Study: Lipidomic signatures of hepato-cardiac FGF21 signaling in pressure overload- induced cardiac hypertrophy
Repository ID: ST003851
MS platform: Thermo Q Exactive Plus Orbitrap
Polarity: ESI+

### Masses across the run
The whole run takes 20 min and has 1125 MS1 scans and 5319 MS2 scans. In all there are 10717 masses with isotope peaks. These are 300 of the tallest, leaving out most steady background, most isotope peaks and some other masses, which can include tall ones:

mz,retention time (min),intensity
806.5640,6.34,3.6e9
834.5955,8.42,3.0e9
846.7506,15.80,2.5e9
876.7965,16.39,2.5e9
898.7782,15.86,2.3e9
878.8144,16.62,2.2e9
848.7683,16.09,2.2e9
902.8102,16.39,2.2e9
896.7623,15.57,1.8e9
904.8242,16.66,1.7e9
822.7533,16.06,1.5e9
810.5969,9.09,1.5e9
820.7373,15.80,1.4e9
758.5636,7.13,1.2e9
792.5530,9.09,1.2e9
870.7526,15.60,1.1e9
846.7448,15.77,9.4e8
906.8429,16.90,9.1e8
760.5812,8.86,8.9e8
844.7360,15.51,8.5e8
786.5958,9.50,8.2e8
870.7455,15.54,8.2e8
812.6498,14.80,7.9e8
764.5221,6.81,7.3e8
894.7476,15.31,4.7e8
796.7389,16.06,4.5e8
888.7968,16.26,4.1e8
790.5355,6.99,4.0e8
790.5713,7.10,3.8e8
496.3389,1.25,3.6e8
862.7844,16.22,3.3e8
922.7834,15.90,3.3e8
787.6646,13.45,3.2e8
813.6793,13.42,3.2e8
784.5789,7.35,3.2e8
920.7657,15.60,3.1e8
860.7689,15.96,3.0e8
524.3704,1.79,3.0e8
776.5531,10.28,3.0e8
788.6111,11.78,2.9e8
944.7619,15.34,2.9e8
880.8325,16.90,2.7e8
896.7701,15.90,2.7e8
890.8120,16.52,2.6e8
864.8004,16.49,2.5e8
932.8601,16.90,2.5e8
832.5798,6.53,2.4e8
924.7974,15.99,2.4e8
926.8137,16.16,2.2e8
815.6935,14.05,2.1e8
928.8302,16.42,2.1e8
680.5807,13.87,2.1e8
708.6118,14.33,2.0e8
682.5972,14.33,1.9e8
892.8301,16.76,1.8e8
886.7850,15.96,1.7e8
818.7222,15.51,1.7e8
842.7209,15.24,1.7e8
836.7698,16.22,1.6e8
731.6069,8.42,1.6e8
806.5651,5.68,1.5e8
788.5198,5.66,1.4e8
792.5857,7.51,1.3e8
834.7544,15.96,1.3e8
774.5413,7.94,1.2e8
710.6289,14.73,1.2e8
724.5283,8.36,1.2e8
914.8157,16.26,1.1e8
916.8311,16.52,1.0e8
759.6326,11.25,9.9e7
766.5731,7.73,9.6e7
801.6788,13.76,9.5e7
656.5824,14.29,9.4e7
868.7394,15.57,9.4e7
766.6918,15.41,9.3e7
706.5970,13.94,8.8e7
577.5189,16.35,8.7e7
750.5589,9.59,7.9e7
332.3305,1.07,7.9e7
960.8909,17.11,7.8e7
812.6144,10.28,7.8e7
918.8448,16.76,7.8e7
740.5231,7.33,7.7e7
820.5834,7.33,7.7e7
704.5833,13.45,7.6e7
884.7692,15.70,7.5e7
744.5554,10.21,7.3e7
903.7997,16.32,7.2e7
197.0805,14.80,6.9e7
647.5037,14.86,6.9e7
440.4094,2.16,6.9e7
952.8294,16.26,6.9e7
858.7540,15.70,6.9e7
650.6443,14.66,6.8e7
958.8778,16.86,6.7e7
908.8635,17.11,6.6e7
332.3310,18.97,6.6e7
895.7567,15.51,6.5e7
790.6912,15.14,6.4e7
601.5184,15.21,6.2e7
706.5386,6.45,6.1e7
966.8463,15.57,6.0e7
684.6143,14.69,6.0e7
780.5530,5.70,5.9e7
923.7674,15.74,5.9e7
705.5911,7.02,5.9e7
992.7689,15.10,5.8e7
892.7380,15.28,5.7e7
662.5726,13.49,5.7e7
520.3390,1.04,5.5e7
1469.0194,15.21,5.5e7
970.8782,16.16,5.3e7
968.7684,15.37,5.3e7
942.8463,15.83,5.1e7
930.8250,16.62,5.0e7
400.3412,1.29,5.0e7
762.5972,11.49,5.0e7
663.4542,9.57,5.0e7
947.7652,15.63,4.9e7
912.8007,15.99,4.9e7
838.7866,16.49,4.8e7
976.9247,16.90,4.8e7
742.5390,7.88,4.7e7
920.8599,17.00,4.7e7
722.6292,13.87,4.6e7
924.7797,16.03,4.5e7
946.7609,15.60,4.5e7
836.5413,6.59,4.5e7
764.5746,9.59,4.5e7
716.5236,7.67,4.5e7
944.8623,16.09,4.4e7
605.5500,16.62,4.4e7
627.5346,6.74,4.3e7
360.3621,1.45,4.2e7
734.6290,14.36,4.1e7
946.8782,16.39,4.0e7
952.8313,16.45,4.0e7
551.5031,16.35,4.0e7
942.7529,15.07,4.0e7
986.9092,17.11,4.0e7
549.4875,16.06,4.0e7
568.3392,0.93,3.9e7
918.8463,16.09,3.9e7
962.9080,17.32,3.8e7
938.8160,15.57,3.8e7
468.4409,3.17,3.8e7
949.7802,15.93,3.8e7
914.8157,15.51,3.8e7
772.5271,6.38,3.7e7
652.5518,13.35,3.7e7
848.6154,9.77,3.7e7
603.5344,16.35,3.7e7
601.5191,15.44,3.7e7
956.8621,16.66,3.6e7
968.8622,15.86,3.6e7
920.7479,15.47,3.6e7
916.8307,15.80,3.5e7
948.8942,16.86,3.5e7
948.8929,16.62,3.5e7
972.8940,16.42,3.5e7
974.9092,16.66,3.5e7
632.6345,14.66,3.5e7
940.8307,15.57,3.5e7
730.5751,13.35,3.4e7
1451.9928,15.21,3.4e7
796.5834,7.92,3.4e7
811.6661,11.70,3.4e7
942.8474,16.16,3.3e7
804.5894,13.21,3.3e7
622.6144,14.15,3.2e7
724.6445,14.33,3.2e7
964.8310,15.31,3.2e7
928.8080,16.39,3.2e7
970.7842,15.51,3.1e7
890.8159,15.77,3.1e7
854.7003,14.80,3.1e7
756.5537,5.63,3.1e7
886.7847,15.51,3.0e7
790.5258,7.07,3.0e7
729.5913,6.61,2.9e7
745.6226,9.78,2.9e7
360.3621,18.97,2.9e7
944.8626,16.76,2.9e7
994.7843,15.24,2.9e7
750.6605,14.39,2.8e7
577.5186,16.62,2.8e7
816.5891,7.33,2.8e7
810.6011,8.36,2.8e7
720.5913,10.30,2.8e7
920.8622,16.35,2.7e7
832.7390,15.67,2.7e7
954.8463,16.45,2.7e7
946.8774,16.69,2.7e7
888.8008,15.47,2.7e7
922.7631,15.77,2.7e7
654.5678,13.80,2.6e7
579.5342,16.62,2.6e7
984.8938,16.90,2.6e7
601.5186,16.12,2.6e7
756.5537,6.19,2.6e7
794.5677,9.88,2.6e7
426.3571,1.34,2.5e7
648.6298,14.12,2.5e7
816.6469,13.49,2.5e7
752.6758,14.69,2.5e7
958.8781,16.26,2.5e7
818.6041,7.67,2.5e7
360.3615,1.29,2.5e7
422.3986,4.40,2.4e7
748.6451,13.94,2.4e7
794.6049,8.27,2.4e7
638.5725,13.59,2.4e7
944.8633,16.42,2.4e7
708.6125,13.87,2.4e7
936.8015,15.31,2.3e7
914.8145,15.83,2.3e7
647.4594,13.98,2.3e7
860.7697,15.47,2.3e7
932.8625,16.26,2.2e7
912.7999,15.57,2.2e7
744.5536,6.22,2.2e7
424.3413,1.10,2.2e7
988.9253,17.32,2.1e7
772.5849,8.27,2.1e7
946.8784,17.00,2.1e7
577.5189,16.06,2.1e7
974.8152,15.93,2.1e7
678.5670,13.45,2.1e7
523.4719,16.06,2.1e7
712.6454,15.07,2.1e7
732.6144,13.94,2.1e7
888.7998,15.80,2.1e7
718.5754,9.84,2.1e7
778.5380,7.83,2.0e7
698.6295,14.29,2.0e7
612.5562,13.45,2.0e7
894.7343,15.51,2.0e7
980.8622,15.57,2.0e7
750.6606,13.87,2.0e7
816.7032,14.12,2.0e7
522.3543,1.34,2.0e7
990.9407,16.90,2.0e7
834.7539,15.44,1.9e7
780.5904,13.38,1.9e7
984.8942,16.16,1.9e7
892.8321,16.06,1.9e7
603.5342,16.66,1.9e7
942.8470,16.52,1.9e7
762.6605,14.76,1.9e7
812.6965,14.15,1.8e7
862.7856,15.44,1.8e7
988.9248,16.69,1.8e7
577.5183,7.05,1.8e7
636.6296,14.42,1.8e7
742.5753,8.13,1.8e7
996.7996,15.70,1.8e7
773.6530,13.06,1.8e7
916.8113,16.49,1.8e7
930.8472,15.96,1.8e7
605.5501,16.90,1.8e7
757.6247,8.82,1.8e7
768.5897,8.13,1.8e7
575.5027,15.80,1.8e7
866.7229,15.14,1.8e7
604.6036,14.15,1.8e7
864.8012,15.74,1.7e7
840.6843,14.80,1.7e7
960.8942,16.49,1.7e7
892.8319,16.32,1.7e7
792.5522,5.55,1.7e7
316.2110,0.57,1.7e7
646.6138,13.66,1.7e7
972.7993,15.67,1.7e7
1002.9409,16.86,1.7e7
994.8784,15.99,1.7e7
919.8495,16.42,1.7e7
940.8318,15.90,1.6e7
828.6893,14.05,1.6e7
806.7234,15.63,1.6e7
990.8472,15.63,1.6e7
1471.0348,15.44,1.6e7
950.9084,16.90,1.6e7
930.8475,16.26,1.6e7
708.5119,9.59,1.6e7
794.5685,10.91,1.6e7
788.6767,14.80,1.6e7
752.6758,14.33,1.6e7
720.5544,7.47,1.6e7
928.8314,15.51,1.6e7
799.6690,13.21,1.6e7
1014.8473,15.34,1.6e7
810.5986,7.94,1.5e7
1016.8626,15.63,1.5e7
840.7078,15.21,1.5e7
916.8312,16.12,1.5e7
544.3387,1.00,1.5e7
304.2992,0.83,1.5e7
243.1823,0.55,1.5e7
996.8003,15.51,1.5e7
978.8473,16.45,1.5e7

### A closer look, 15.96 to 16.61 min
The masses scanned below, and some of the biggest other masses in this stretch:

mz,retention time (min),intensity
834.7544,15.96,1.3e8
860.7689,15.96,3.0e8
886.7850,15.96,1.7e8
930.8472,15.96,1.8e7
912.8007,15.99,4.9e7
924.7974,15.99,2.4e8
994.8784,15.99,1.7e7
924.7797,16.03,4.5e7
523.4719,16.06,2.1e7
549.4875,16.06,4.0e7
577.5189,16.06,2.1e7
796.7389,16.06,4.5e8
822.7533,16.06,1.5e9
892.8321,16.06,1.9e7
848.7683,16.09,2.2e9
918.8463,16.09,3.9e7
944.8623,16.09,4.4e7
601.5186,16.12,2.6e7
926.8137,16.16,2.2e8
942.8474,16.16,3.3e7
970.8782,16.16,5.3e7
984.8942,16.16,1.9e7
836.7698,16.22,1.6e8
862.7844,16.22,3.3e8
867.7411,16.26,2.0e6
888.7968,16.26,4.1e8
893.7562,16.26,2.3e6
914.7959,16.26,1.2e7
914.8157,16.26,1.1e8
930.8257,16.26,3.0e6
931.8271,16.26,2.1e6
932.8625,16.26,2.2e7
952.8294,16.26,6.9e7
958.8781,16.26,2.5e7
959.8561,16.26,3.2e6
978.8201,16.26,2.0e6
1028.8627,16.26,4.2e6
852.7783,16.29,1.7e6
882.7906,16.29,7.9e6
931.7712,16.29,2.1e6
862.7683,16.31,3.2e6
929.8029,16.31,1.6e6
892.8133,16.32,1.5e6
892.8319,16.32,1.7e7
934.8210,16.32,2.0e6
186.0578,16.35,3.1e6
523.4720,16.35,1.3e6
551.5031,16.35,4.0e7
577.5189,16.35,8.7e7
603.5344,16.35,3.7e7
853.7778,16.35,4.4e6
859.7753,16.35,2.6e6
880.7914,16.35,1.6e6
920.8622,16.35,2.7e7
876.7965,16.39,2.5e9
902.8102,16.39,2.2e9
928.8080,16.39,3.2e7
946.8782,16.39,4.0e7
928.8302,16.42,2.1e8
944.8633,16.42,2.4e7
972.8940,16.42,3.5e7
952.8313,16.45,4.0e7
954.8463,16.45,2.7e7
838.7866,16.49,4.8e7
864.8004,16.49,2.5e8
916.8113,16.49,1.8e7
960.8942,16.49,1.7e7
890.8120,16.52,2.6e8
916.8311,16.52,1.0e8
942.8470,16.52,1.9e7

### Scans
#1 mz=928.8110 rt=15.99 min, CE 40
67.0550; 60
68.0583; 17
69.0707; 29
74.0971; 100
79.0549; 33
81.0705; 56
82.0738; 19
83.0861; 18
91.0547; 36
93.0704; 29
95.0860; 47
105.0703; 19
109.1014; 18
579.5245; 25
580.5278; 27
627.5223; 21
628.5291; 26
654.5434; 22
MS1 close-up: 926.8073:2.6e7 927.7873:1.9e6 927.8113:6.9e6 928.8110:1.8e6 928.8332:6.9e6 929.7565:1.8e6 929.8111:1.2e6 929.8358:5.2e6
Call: By mass alone: 109.1014 C8H13+, 105.0703 C8H9+, 95.0860 C7H11+, 93.0704 C7H9+, 91.0547 C7H7+, 83.0861 C6H11+, 81.0705 C6H9+, 79.0549 C6H7+, 74.0971 C4H12N+, 69.0707 C5H9+, 67.0550 C5H7+. The spectrum may be mixed.

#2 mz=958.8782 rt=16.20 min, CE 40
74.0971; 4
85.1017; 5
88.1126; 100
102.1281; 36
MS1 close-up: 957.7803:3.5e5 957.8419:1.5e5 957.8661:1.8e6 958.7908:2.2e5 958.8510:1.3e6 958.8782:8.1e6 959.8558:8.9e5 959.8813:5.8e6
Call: Tentative composition C61H116NO6+. Estimated probability 0.78.
Fragment ions:
  m/z 85.1017 C6H13+

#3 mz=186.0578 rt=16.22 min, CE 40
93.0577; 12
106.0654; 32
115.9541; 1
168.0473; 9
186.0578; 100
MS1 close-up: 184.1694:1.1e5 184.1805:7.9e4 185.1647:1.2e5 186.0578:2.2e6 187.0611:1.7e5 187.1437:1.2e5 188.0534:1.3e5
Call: Tentative composition C8H12NO2S+. The call may need more than this one scan. Estimated probability 0.59.
Fragment ions:
  m/z 186.0578 C8H12NO2S+ (precursor)
  m/z 168.0473 C8H10NOS+ (H2O lost)
  m/z 106.0654 C7H8N+ (CH4O2S lost)
  m/z 93.0577 C6H7N+•

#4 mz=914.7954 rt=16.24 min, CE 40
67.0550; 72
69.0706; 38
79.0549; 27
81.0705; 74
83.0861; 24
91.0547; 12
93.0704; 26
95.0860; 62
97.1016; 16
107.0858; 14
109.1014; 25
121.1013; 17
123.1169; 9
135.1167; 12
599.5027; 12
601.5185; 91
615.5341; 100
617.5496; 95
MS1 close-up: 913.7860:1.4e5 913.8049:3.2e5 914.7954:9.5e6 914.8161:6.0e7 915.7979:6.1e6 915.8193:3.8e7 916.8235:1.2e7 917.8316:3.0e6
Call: By mass alone: 135.1167 C10H15+, 123.1169 C9H15+, 121.1013 C9H13+, 109.1014 C8H13+, 107.0858 C8H11+, 97.1016 C7H13+, 95.0860 C7H11+, 93.0704 C7H9+, 91.0547 C7H7+, 83.0861 C6H11+, 81.0705 C6H9+, 79.0549 C6H7+, 69.0706 C5H9+, 67.0550 C5H7+. The spectrum may be mixed.

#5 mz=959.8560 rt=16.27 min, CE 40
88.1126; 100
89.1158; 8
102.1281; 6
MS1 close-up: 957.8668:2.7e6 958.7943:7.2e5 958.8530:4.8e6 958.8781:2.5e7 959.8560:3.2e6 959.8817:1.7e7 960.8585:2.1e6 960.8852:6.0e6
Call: By mass alone: 102.1281 C6H16N+, 88.1126 C5H14N+. The spectrum may be mixed.

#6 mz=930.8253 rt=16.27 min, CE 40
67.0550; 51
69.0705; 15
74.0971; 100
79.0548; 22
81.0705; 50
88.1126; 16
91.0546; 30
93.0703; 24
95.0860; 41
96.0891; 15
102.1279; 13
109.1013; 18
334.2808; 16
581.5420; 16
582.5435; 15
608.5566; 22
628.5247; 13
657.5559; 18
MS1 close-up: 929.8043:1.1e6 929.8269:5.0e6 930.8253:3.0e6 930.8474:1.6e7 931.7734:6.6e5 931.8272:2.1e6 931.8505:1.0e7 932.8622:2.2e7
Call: By mass alone: 109.1013 C8H13+, 102.1279 C6H16N+, 95.0860 C7H11+, 93.0703 C7H9+, 91.0546 C7H7+, 88.1126 C5H14N+, 81.0705 C6H9+, 79.0548 C6H7+, 74.0971 C4H12N+, 69.0705 C5H9+, 67.0550 C5H7+. The spectrum may be mixed.

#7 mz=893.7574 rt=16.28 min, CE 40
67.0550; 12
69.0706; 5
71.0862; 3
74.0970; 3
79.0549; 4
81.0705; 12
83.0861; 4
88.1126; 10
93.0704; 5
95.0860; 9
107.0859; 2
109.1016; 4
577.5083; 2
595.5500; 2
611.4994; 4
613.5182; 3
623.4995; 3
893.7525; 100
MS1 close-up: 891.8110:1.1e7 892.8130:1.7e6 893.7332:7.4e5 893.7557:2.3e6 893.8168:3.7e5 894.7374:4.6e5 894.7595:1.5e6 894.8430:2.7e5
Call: By mass alone: 109.1016 C8H13+, 107.0859 C8H11+, 95.0860 C7H11+, 93.0704 C7H9+, 88.1126 C5H14N+, 83.0861 C6H11+, 81.0705 C6H9+, 79.0549 C6H7+, 74.0970 C4H12N+, 71.0862 C5H11+, 69.0706 C5H9+, 67.0550 C5H7+.

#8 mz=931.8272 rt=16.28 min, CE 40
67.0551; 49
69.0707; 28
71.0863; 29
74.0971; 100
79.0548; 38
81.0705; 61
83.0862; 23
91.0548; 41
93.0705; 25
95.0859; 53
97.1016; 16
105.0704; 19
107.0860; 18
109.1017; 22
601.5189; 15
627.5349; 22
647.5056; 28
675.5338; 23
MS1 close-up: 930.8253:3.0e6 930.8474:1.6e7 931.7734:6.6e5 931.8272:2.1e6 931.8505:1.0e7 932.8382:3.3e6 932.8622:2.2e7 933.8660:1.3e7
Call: By mass alone: 109.1017 C8H13+, 107.0860 C8H11+, 105.0704 C8H9+, 97.1016 C7H13+, 95.0859 C7H11+, 93.0705 C7H9+, 91.0548 C7H7+, 83.0862 C6H11+, 81.0705 C6H9+, 79.0548 C6H7+, 74.0971 C4H12N+, 71.0863 C5H11+, 69.0707 C5H9+, 67.0551 C5H7+. The spectrum may be mixed.

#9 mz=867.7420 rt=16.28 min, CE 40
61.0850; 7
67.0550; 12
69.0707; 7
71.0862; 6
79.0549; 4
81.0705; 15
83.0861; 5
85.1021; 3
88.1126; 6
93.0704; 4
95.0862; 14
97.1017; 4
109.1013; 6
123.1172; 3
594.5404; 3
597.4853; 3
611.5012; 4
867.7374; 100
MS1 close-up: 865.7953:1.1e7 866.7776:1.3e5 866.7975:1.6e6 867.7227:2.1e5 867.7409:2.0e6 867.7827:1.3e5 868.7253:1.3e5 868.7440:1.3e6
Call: By mass alone: 123.1172 C9H15+, 109.1013 C8H13+, 97.1017 C7H13+, 95.0862 C7H11+, 93.0704 C7H9+, 88.1126 C5H14N+, 85.1021 C6H13+, 83.0861 C6H11+, 81.0705 C6H9+, 79.0549 C6H7+, 71.0862 C5H11+, 69.0707 C5H9+, 67.0550 C5H7+.

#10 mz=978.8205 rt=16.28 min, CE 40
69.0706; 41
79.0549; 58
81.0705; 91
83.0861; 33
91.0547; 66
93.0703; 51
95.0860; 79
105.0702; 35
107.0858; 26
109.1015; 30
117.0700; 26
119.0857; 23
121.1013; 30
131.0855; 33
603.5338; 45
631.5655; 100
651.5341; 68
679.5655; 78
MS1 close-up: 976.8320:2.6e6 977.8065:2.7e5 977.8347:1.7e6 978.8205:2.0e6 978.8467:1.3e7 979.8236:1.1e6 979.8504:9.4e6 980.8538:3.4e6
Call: By mass alone: 131.0855 C10H11+, 121.1013 C9H13+, 119.0857 C9H11+, 117.0700 C9H9+, 109.1015 C8H13+, 107.0858 C8H11+, 105.0702 C8H9+, 95.0860 C7H11+, 93.0703 C7H9+, 91.0547 C7H7+, 83.0861 C6H11+, 81.0705 C6H9+, 79.0549 C6H7+, 69.0706 C5H9+. The spectrum may be mixed.

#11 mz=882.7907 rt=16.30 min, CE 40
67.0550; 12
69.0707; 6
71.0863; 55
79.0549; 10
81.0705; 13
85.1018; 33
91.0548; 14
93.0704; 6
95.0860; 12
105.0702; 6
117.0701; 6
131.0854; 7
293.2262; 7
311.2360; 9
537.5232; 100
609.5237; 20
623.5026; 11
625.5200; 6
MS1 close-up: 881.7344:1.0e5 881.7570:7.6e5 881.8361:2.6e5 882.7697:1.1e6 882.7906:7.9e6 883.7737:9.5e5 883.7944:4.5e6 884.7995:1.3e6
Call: Tentative composition C57H104NO5+.
Fragment ions:
  m/z 625.5200 C41H69O4+
  m/z 609.5237 C41H69O3+
  m/z 537.5232 C35H69O3+
  m/z 311.2360 C22H31O+
  m/z 293.2262 C22H29+
  m/z 131.0854 C10H11+
  m/z 117.0701 C9H9+
  m/z 105.0702 C8H9+
  m/z 95.0860 C7H11+
  m/z 93.0704 C7H9+
  m/z 91.0548 C7H7+
  m/z 85.1018 C6H13+
  m/z 81.0705 C6H9+
  m/z 79.0549 C6H7+
  m/z 71.0863 C5H11+
  m/z 69.0707 C5H9+
  m/z 67.0550 C5H7+

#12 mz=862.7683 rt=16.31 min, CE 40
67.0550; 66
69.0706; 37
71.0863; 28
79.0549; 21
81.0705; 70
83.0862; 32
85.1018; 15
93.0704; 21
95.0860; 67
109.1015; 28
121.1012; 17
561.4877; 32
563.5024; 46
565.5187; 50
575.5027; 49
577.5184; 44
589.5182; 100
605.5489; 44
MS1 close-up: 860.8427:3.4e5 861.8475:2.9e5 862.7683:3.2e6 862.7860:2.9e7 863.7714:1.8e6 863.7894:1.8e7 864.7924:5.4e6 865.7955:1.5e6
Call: By mass alone: 121.1012 C9H13+, 109.1015 C8H13+, 95.0860 C7H11+, 93.0704 C7H9+, 85.1018 C6H13+, 83.0862 C6H11+, 81.0705 C6H9+, 79.0549 C6H7+, 71.0863 C5H11+, 69.0706 C5H9+, 67.0550 C5H7+. The spectrum may be mixed.

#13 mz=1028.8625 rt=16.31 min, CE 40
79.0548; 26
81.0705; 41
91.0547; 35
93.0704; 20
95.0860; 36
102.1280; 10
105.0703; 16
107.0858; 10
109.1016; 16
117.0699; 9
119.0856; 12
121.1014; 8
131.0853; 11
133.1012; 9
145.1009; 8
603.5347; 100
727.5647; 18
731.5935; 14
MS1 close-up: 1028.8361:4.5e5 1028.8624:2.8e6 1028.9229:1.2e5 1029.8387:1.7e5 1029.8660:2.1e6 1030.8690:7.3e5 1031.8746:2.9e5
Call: Tentative composition C67H114NO6+.
Fragment ions:
  m/z 727.5647 C49H75O4+
  m/z 603.5347 C39H71O4+
  m/z 145.1009 C11H13+
  m/z 133.1012 C10H13+
  m/z 131.0853 C10H11+
  m/z 121.1014 C9H13+
  m/z 119.0856 C9H11+
  m/z 117.0699 C9H9+
  m/z 109.1016 C8H13+
  m/z 107.0858 C8H11+
  m/z 105.0703 C8H9+
  m/z 95.0860 C7H11+
  m/z 93.0704 C7H9+
  m/z 91.0547 C7H7+
  m/z 81.0705 C6H9+
  m/z 79.0548 C6H7+

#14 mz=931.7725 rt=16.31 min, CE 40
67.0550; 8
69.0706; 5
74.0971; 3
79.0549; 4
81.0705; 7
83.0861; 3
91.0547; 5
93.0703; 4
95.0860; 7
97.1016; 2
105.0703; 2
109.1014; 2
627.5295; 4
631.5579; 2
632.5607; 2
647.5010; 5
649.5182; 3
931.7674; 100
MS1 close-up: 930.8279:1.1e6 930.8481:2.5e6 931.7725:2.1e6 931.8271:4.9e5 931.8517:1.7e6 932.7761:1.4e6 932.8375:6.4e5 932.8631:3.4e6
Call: By mass alone: 109.1014 C8H13+, 105.0703 C8H9+, 97.1016 C7H13+, 95.0860 C7H11+, 93.0703 C7H9+, 91.0547 C7H7+, 83.0861 C6H11+, 81.0705 C6H9+, 79.0549 C6H7+, 74.0971 C4H12N+, 69.0706 C5H9+, 67.0550 C5H7+. The spectrum may be mixed.

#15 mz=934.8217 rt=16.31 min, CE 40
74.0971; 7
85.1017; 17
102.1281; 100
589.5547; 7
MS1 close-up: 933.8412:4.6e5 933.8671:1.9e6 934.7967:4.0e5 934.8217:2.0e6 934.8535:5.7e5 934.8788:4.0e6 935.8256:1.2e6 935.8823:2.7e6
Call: Tentative composition C61H108NO5+. Estimated probability 0.58. The spectrum may be mixed.
Fragment ions:
  m/z 589.5547 C39H73O3+
  m/z 85.1017 C6H13+

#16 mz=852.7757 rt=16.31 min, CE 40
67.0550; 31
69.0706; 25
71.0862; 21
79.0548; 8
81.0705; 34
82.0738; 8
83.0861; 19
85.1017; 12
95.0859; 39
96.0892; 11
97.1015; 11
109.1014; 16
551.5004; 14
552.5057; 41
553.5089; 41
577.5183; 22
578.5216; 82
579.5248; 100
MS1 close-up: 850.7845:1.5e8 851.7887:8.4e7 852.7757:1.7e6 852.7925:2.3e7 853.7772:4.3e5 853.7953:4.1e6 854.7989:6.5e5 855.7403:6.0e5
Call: By mass alone: 109.1014 C8H13+, 97.1015 C7H13+, 95.0859 C7H11+, 85.1017 C6H13+, 83.0861 C6H11+, 81.0705 C6H9+, 79.0548 C6H7+, 71.0862 C5H11+, 69.0706 C5H9+, 67.0550 C5H7+. The spectrum may be mixed.

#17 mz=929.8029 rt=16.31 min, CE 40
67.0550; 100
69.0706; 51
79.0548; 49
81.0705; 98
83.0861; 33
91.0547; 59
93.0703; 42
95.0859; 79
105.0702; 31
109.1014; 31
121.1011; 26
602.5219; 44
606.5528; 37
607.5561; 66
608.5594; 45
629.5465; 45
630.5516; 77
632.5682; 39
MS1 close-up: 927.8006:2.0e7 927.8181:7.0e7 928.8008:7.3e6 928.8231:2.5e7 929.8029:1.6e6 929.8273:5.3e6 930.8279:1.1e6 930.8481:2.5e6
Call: By mass alone: 121.1011 C9H13+, 109.1014 C8H13+, 105.0702 C8H9+, 95.0859 C7H11+, 93.0703 C7H9+, 91.0547 C7H7+, 83.0861 C6H11+, 81.0705 C6H9+, 79.0548 C6H7+, 69.0706 C5H9+, 67.0550 C5H7+. The spectrum may be mixed.

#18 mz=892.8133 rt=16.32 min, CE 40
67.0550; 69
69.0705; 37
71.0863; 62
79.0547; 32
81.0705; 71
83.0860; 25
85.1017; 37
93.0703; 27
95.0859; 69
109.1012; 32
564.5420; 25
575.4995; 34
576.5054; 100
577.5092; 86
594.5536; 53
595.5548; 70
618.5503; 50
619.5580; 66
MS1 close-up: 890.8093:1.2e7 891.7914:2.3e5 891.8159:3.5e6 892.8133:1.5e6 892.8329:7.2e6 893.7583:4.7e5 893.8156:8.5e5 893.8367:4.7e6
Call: Ion formula C56H108NO6+; adduct and structure open. Estimated probability 0.94. Likely class: Glycerolipids. The selected precursor is its M+2 isotope peak. The spectrum may be mixed.

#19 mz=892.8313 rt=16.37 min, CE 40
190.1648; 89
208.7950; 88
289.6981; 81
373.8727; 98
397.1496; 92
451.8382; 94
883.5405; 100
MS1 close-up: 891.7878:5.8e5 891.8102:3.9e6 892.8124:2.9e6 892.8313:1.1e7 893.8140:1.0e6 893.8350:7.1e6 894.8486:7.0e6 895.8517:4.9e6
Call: Tentative composition C56H110NO6+. A better scan would help confirm this. Much of the strong signal is not assigned to this ion.

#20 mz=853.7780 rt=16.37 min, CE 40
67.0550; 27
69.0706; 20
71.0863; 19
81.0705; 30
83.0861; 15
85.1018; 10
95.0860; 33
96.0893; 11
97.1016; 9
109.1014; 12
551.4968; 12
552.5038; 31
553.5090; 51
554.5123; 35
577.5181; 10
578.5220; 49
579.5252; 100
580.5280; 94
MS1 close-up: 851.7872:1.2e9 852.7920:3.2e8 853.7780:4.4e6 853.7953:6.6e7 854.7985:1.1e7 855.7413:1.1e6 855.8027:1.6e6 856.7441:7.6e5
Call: By mass alone: 109.1014 C8H13+, 97.1016 C7H13+, 95.0860 C7H11+, 85.1018 C6H13+, 83.0861 C6H11+, 81.0705 C6H9+, 71.0863 C5H11+, 69.0706 C5H9+, 67.0550 C5H7+. The spectrum may be mixed.

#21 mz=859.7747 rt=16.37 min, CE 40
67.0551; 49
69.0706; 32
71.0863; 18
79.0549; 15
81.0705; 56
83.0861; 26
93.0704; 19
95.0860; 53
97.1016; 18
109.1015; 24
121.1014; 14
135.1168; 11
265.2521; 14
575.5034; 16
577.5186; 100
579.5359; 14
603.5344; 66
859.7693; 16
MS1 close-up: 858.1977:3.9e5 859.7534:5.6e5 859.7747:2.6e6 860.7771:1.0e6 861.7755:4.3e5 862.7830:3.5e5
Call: Ion C55H103O6+, likely [M+H]+ of C55H102O6; structure open. Estimated probability 0.97. Likely class: Glycerolipids.
Fragment ions:
  m/z 859.7693 C55H103O6+ (precursor)
  m/z 603.5344 C39H71O4+
  m/z 579.5359 C37H71O4+
  m/z 577.5186 C37H69O4+
  m/z 575.5034 C37H67O4+
  m/z 265.2521 C18H33O+
  m/z 135.1168 C10H15+
  m/z 121.1014 C9H13+
  m/z 109.1015 C8H13+
  m/z 97.1016 C7H13+
  m/z 95.0860 C7H11+
  m/z 93.0704 C7H9+
  m/z 83.0861 C6H11+
  m/z 81.0705 C6H9+
  m/z 79.0549 C6H7+
  m/z 71.0863 C5H11+
  m/z 69.0706 C5H9+
  m/z 67.0551 C5H7+

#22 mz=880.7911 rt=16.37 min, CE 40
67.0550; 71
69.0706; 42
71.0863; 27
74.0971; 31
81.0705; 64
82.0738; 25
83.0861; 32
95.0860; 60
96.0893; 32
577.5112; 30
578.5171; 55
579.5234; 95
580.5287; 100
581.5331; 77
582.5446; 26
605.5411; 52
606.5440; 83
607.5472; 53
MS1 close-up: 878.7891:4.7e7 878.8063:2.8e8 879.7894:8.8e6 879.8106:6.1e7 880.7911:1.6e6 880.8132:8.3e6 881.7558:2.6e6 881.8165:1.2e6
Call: By mass alone: 95.0860 C7H11+, 83.0861 C6H11+, 81.0705 C6H9+, 74.0971 C4H12N+, 71.0863 C5H11+, 69.0706 C5H9+, 67.0550 C5H7+. The spectrum may be mixed.

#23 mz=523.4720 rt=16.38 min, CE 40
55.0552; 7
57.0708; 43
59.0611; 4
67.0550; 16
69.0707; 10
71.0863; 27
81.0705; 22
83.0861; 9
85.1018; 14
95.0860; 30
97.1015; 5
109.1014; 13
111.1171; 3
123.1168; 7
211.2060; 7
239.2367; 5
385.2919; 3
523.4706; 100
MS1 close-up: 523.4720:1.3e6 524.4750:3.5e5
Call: Ion C33H63O4+, likely [M+H-H2O]+ of C33H64O5; structure open. Estimated probability 0.94.
Fragment ions:
  m/z 523.4706 C33H63O4+ (precursor)
  m/z 239.2367 C16H31O+
  m/z 211.2060 C14H27O+
  m/z 123.1168 C9H15+
  m/z 111.1171 C8H15+
  m/z 109.1014 C8H13+
  m/z 97.1015 C7H13+
  m/z 95.0860 C7H11+
  m/z 85.1018 C6H13+
  m/z 83.0861 C6H11+
  m/z 81.0705 C6H9+
  m/z 71.0863 C5H11+
  m/z 69.0707 C5H9+
  m/z 67.0550 C5H7+
  m/z 57.0708 C4H9+
  m/z 55.0552 C4H7+

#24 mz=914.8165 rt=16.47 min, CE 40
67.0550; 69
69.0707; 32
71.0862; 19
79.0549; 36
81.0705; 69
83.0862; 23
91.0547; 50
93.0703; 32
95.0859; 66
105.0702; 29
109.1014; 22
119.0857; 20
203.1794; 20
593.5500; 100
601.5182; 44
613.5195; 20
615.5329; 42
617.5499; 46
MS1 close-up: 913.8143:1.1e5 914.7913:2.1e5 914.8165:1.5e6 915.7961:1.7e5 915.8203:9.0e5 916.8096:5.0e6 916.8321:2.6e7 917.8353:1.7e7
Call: [M+NH4]+ of TG 55:4, C58H104O6 (rule-based lipid annotation).
Fragment ions:
  m/z 617.5499 C40H73O4+
  m/z 615.5329 C40H71O4+
  m/z 613.5195 C40H69O4+
  m/z 601.5182 C39H69O4+
  m/z 593.5500 C38H73O4+
  m/z 203.1794 C15H23+
  m/z 119.0857 C9H11+
  m/z 109.1014 C8H13+
  m/z 105.0702 C8H9+
  m/z 95.0859 C7H11+
  m/z 93.0703 C7H9+
  m/z 91.0547 C7H7+
  m/z 83.0862 C6H11+
  m/z 81.0705 C6H9+
  m/z 79.0549 C6H7+
  m/z 71.0862 C5H11+
  m/z 69.0707 C5H9+
  m/z 67.0550 C5H7+

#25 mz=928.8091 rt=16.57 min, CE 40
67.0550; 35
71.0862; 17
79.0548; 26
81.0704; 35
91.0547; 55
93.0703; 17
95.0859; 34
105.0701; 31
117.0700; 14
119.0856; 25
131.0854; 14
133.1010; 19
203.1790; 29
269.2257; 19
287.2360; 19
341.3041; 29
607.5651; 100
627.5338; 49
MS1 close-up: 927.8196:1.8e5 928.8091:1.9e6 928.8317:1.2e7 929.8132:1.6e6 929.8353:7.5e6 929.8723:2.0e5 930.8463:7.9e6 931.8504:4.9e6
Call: By mass alone: 133.1010 C10H13+, 131.0854 C10H11+, 119.0856 C9H11+, 117.0700 C9H9+, 105.0701 C8H9+, 95.0859 C7H11+, 93.0703 C7H9+, 91.0547 C7H7+, 81.0704 C6H9+, 79.0548 C6H7+, 71.0862 C5H11+, 67.0550 C5H7+. The spectrum may be mixed.

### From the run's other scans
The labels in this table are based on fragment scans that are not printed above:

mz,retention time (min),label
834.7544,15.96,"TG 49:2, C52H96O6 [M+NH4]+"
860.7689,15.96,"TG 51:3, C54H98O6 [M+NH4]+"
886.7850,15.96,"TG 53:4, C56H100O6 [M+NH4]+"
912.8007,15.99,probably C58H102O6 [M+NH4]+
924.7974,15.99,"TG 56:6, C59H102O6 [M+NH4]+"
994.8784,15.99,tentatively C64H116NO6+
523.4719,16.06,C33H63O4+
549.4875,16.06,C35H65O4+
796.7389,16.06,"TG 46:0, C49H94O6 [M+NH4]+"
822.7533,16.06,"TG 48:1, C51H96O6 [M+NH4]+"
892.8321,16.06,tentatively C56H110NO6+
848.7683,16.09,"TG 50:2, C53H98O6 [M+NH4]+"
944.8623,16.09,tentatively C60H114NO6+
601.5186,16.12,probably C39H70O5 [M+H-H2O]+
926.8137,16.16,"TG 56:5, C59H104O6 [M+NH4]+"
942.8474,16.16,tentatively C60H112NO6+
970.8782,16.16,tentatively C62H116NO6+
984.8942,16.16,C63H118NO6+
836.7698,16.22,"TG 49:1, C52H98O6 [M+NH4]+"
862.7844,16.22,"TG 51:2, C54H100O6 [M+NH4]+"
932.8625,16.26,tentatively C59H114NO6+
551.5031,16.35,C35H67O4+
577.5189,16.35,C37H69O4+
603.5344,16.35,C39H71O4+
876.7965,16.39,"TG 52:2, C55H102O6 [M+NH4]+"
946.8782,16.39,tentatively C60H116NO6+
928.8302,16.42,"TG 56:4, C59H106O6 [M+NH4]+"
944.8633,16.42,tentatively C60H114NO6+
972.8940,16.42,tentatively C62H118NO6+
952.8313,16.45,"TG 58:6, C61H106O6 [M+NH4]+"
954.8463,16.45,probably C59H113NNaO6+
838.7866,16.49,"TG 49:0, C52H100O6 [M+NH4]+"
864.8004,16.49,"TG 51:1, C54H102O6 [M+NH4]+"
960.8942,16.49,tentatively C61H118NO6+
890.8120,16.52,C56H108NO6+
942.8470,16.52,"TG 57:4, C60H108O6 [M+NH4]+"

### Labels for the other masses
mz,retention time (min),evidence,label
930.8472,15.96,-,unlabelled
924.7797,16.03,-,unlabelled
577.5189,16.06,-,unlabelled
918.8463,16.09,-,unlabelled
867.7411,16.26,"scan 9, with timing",probably [M+Na]+ of the molecule that gives 862.7844 (TG 51:2)
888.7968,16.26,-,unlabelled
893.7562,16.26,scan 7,unlabelled
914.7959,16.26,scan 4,unlabelled
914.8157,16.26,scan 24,"TG 55:4, C58H104O6 [M+NH4]+"
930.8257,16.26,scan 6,unlabelled
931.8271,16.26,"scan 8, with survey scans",probably an isotope peak of 930.8257
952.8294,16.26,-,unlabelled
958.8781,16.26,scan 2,tentatively C61H116NO6+
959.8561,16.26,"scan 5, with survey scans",probably an isotope peak of 958.8526
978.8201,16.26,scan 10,unlabelled
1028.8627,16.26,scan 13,tentatively C67H114NO6+
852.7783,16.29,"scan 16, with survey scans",probably an isotope peak of 850.7846
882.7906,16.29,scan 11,tentatively C57H104NO5+
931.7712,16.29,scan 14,unlabelled
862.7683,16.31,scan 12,unlabelled
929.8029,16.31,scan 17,unlabelled
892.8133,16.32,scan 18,perhaps an isotope peak of C56H108NO6+
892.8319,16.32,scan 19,tentatively C56H110NO6+ (the spectrum may be mixed)
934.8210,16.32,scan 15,tentatively C61H108NO5+ (the spectrum may be mixed)
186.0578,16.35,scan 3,tentatively C8H12NO2S+
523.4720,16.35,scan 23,probably C33H64O5 [M+H-H2O]+
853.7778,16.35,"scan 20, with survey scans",probably an isotope peak of 850.7846
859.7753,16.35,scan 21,probably C55H102O6 [M+H]+
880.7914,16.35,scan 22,unlabelled
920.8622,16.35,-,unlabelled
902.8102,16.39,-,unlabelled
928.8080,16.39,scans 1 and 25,unlabelled
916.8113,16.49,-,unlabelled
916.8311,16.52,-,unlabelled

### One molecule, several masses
- At 16.22 min, 2 masses probably come from one molecule, TG 51:2 (C54H100O6): 862.7844 [M+NH4]+ and 867.7411 [M+Na]+.